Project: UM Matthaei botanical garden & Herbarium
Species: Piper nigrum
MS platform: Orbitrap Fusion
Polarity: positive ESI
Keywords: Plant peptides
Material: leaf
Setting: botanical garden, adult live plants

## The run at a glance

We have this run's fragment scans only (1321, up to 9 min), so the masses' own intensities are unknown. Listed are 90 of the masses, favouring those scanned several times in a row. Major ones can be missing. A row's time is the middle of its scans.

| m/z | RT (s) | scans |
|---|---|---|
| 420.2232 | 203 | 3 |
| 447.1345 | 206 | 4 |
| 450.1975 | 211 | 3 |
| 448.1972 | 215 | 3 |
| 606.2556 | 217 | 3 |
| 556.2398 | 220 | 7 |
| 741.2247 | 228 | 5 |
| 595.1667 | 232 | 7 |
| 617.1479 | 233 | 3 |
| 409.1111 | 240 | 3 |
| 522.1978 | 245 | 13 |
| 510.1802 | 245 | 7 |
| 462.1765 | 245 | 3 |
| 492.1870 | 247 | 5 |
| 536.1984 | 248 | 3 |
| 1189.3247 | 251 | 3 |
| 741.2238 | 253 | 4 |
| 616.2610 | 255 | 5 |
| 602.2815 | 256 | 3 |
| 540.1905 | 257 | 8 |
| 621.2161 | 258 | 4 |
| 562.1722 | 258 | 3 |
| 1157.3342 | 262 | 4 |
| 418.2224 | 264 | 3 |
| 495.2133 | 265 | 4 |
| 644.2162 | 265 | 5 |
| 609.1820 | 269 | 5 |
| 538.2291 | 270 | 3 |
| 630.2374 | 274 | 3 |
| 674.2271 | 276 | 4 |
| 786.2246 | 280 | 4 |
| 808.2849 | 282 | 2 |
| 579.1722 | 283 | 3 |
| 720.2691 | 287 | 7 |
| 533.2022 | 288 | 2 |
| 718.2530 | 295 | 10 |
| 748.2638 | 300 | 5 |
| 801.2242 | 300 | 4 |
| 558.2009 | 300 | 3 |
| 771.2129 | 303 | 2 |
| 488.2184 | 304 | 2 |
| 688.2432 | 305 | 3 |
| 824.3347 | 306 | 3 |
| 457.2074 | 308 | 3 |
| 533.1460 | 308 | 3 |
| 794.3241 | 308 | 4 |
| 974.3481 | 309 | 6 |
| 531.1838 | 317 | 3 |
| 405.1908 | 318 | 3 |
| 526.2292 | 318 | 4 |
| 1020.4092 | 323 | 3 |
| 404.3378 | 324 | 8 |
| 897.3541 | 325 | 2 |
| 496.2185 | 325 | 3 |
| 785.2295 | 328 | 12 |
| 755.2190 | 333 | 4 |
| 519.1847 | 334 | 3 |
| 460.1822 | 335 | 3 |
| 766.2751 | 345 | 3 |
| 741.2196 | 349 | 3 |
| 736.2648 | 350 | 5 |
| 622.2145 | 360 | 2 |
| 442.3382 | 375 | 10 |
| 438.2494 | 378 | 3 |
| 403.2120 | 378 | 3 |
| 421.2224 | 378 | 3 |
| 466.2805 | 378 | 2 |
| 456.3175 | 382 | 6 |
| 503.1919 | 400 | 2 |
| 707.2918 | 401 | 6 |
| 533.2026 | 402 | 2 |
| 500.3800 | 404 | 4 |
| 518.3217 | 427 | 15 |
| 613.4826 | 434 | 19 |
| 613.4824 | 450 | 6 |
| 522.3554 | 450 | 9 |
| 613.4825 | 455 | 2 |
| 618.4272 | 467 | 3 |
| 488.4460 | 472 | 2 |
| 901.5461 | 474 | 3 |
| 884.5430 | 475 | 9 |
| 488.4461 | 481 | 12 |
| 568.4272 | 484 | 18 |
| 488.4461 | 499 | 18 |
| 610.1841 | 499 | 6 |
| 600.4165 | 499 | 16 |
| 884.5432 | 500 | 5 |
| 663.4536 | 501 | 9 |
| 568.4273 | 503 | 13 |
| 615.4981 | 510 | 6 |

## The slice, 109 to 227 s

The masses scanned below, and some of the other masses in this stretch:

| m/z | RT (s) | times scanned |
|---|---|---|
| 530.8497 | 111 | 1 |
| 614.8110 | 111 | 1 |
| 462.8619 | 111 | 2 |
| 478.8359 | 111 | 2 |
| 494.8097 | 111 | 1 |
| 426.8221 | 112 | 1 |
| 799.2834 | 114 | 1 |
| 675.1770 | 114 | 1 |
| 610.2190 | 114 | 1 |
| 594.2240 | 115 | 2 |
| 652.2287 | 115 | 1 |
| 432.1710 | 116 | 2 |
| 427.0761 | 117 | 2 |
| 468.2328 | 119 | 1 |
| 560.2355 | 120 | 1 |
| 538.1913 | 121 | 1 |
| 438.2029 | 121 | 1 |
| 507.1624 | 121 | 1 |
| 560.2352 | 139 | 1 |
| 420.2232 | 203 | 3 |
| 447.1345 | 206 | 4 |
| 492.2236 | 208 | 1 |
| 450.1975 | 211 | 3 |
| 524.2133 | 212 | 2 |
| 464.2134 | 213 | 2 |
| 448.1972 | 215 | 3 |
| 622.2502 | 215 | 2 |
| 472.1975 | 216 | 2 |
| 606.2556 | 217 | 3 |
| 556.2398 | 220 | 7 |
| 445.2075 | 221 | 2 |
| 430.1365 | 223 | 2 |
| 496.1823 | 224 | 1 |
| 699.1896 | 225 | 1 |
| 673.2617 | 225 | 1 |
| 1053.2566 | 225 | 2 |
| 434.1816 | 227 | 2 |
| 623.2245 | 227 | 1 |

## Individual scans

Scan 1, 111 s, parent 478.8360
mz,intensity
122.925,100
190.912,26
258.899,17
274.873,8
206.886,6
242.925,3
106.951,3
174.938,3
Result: Likely inorganic or metal-containing ion.

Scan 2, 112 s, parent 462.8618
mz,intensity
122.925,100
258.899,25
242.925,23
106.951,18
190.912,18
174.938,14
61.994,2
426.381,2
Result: Likely inorganic or metal-containing ion.

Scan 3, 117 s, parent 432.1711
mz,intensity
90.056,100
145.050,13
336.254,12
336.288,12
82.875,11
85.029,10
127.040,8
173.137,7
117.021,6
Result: Ranked ion formulas (unconfirmed): C15H30NO13+, score 0.51. Under C15H30NO13+: peaks explained: 145.050 C6H9O4+, 127.040 C6H7O3+, 85.029 C4H5O2+. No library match.

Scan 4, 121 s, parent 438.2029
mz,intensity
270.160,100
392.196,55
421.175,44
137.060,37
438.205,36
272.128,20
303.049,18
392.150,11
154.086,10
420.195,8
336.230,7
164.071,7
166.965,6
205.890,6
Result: Ion C24H28N3O5+, likely [M+H]+ of C24H27N3O5; structure open.
Assigned peaks: m/z 137.060 C8H9O2+; m/z 154.086 C8H12NO2+; m/z 164.071 C9H10NO2+; m/z 270.160 C16H20N3O+; m/z 272.128 C16H18NO3+; m/z 392.150 C23H22NO5+ (loss of CH6N2); m/z 392.196 C23H26N3O3+ (loss of CH2O2); m/z 420.195 C24H26N3O4+ (loss of H2O); m/z 421.175 C24H25N2O5+ (loss of NH3); m/z 438.205 C24H28N3O5+ (precursor)

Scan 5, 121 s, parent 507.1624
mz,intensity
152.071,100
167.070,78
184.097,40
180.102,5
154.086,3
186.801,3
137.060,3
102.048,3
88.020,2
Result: Ranked ion formulas (unconfirmed): C23H27N2O11+, score 0.26. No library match.

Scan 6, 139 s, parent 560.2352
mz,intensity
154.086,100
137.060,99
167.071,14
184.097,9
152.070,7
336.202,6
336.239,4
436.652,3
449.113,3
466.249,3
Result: Ion C25H38NO13+, likely [M+H]+ of C25H37NO13; structure open. Class: Carboxylic acids and derivatives. A better scan would help confirm this.
Assigned peaks: m/z 137.060 C8H9O2+; m/z 152.070 C8H10NO2+; m/z 154.086 C8H12NO2+; m/z 167.071 C9H11O3+; m/z 184.097 C9H14NO3+; m/z 336.202 C15H30NO7+

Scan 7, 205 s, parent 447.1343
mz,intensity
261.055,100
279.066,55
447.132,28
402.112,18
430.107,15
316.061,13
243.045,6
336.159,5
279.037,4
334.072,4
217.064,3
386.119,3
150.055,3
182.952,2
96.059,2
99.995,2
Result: Mass differences fit NH3 to 430.107, CH3NO to 402.112. Ranked ion formulas (unconfirmed): C20H23N4O6S+, score 0.78; C23H24N2NaO4S+, score 0.16. Under C20H23N4O6S+: peaks explained: 430.107 C20H20N3O6S+, 402.112 C19H20N3O5S+, 279.037 C10H7N4O6+. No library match.

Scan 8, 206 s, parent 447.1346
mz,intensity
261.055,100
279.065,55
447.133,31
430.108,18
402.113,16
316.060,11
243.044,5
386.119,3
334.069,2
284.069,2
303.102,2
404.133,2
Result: Mass differences fit NH3 to 430.108, CH3NO to 402.113. Ranked ion formulas (unconfirmed): C28H19N2O4+, score 0.59; C20H23N4O6S+, score 0.25; C25H20FN2O5+, score 0.12. Under C28H19N2O4+: fragment formulas: 430.108 C28H16NO4+, 402.113 C27H16NO3+, 316.060 C19H10NO4+, 279.065 C17H11O4+, 261.055 C17H9O3+. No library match.

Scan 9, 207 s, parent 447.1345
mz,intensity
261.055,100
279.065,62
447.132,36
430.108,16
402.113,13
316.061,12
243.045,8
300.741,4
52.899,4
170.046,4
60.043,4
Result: Mass differences fit NH3 to 430.108, CH3NO to 402.113. Ranked ion formulas (unconfirmed): C28H19N2O4+, score 0.51; C20H23N4O6S+, score 0.44. Under C28H19N2O4+: peaks explained: 430.108 C28H16NO4+, 402.113 C27H16NO3+, 316.061 C19H10NO4+, 279.065 C17H11O4+, 261.055 C17H9O3+. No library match.

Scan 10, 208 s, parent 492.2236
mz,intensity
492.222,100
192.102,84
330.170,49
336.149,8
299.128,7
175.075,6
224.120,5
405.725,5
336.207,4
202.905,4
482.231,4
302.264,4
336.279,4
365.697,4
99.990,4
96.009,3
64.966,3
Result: Ion C25H34NO9+, likely [M+H]+ of C25H33NO9; structure open.
Assigned peaks: m/z 175.075 C11H11O2+; m/z 192.102 C11H14NO2+; m/z 299.128 C18H19O4+; m/z 330.170 C19H24NO4+; m/z 492.222 C25H34NO9+ (precursor)

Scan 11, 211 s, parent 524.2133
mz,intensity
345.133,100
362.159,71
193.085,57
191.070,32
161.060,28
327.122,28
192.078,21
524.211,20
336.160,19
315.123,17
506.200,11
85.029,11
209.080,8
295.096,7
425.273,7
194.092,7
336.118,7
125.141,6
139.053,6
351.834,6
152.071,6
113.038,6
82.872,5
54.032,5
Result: Ion C25H34NO11+, likely [M+H]+ of C25H33NO11; structure open.
Assigned peaks: m/z 85.029 C4H5O2+; m/z 152.071 C8H10NO2+; m/z 161.060 C10H9O2+; m/z 191.070 C11H11O3+; m/z 192.078 C11H12O3+•; m/z 193.085 C11H13O3+; m/z 209.080 C11H13O4+; m/z 315.123 C18H19O5+; m/z 327.122 C19H19O5+; m/z 345.133 C19H21O6+; m/z 362.159 C19H24NO6+; m/z 524.211 C25H34NO11+ (precursor)

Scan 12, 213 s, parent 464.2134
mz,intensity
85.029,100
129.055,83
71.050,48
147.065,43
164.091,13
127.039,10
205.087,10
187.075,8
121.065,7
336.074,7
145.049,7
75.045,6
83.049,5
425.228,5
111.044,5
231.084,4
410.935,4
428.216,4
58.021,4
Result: Ion C20H34NO11+, likely [M+NH4]+ of C20H30O11; structure open.
Candidates for C20H30O11 [M+NH4]+, with the chance of each: crosatoside B, CC1OC(OC2C(OCCc3ccc(O)cc3)OC(CO)C(O)C2O)C(O)C(O)C1O (8%); CC1OC(OCC2OC(Oc3ccc(CCO)cc3)C(O)C(O)C2O)C(O)C(O)C1O (7%); CC1OC(OCC2OC(OCCc3ccc(O)cc3)C(O)C(O)C2O)C(O)C(O)C1O (5%); not listed (80%)
Assigned peaks: m/z 71.050 C4H7O+; m/z 75.045 C3H7O2+; m/z 83.049 C5H7O+; m/z 85.029 C4H5O2+; m/z 111.044 C6H7O2+; m/z 121.065 C8H9O+; m/z 127.039 C6H7O3+; m/z 129.055 C6H9O3+; m/z 145.049 C6H9O4+; m/z 147.065 C6H11O4+; m/z 164.091 C6H14NO4+; m/z 187.075 C12H11O2+; m/z 205.087 C12H13O3+

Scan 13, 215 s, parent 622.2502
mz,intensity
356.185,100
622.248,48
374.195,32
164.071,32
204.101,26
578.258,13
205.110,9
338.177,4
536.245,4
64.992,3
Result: Ranked ion formulas (unconfirmed): C30H40NO13+, score 0.73. Under C30H40NO13+: assigned ions: 578.258 C29H40NO11+, 374.195 C21H28NO5+, 356.185 C21H26NO4+, 338.177 C21H24NO3+, 204.101 C12H14NO2+, 164.071 C9H10NO2+. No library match.

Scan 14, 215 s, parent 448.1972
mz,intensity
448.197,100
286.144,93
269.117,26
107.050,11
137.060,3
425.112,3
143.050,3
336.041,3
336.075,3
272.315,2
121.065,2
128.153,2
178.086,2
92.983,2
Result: [M+H]+ of C23H29NO8; a weak lead is COc1cc2c(cc1O)C(Cc1ccc(OC3OC(CO)C(O)C(O)C3O)cc1)NCC2 or something close to it. Class: Isoquinolines and derivatives.
Candidates for C23H29NO8 [M+H]+, with the chance of each: COc1cc2c(cc1O)C(Cc1ccc(OC3OC(CO)C(O)C(O)C3O)cc1)NCC2 (10%); not listed (90%)
Assigned peaks: m/z 107.050 C7H7O+; m/z 269.117 C17H17O3+; m/z 286.144 C17H20NO3+; m/z 448.197 C23H30NO8+ (precursor)

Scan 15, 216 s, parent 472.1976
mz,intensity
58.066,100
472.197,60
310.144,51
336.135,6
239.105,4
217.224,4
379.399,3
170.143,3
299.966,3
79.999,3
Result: Ion formula probably C25H30NO8+.
Assigned peaks: m/z 58.066 C3H8N+; m/z 310.144 C19H20NO3+; m/z 472.197 C25H30NO8+ (precursor)

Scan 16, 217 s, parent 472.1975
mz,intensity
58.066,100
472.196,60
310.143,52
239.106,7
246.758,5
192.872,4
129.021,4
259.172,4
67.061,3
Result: Ion formula probably C25H30NO8+.
Assigned peaks: m/z 58.066 C3H8N+; m/z 239.106 C16H15O2+; m/z 310.143 C19H20NO3+; m/z 472.196 C25H30NO8+ (precursor)

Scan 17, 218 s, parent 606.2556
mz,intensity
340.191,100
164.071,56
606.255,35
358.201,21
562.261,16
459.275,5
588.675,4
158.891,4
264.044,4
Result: Ranked ion formulas (unconfirmed): C30H40NO12+, score 0.50. Under C30H40NO12+: fragments: 459.275 C27H39O6+, 358.201 C21H28NO4+, 340.191 C21H26NO3+, 164.071 C9H10NO2+. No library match.

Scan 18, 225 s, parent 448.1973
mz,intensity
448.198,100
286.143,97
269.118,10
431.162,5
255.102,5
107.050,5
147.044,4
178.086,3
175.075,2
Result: [M+H]+ of C23H29NO8; a weak lead is COc1cc2c(cc1O)C(Cc1ccc(OC3OC(CO)C(O)C(O)C3O)cc1)NCC2 or something close to it.
Assigned peaks: m/z 107.050 C7H7O+; m/z 255.102 C16H15O3+; m/z 269.118 C17H17O3+; m/z 286.143 C17H20NO3+; m/z 448.198 C23H30NO8+ (precursor)

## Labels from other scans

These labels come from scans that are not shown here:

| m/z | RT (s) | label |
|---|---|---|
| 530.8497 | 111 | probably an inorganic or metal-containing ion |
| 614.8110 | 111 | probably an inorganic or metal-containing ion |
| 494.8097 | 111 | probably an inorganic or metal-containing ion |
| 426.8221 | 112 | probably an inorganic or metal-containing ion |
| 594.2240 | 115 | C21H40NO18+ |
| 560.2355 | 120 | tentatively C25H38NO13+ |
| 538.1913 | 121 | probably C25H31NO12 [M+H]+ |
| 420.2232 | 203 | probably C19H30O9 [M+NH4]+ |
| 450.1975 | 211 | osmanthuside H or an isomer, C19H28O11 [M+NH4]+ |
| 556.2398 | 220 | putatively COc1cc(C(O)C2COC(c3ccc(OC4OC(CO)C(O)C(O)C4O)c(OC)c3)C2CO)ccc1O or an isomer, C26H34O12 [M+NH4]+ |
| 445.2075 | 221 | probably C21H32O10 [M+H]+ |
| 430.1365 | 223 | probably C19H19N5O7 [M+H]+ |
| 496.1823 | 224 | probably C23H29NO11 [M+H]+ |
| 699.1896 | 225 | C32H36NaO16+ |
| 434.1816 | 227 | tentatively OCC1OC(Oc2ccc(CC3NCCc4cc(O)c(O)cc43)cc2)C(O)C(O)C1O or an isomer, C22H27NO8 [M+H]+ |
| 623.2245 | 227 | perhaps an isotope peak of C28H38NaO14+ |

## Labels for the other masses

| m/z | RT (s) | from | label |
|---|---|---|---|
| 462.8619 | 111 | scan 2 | probably an inorganic or metal-containing ion |
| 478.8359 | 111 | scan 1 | probably an inorganic or metal-containing ion |
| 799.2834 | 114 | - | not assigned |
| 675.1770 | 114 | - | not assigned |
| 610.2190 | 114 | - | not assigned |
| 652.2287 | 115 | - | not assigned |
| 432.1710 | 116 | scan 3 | not assigned |
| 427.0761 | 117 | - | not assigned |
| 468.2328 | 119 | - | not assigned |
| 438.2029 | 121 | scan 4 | probably C24H27N3O5 [M+H]+ |
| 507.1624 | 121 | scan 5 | not assigned |
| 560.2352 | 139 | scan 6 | probably C25H37NO13 [M+H]+ |
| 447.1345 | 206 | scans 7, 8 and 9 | not assigned |
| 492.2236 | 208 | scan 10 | probably C25H33NO9 [M+H]+ |
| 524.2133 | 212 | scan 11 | probably C25H33NO11 [M+H]+ |
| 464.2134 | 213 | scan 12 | probably C20H30O11 [M+NH4]+ |
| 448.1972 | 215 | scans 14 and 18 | tentatively COc1cc2c(cc1O)C(Cc1ccc(OC3OC(CO)C(O)C(O)C3O)cc1)NCC2 or an isomer, C23H29NO8 [M+H]+ |
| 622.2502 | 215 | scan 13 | not assigned |
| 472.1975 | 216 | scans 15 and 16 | tentatively C25H30NO8+ |
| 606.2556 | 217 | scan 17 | not assigned |
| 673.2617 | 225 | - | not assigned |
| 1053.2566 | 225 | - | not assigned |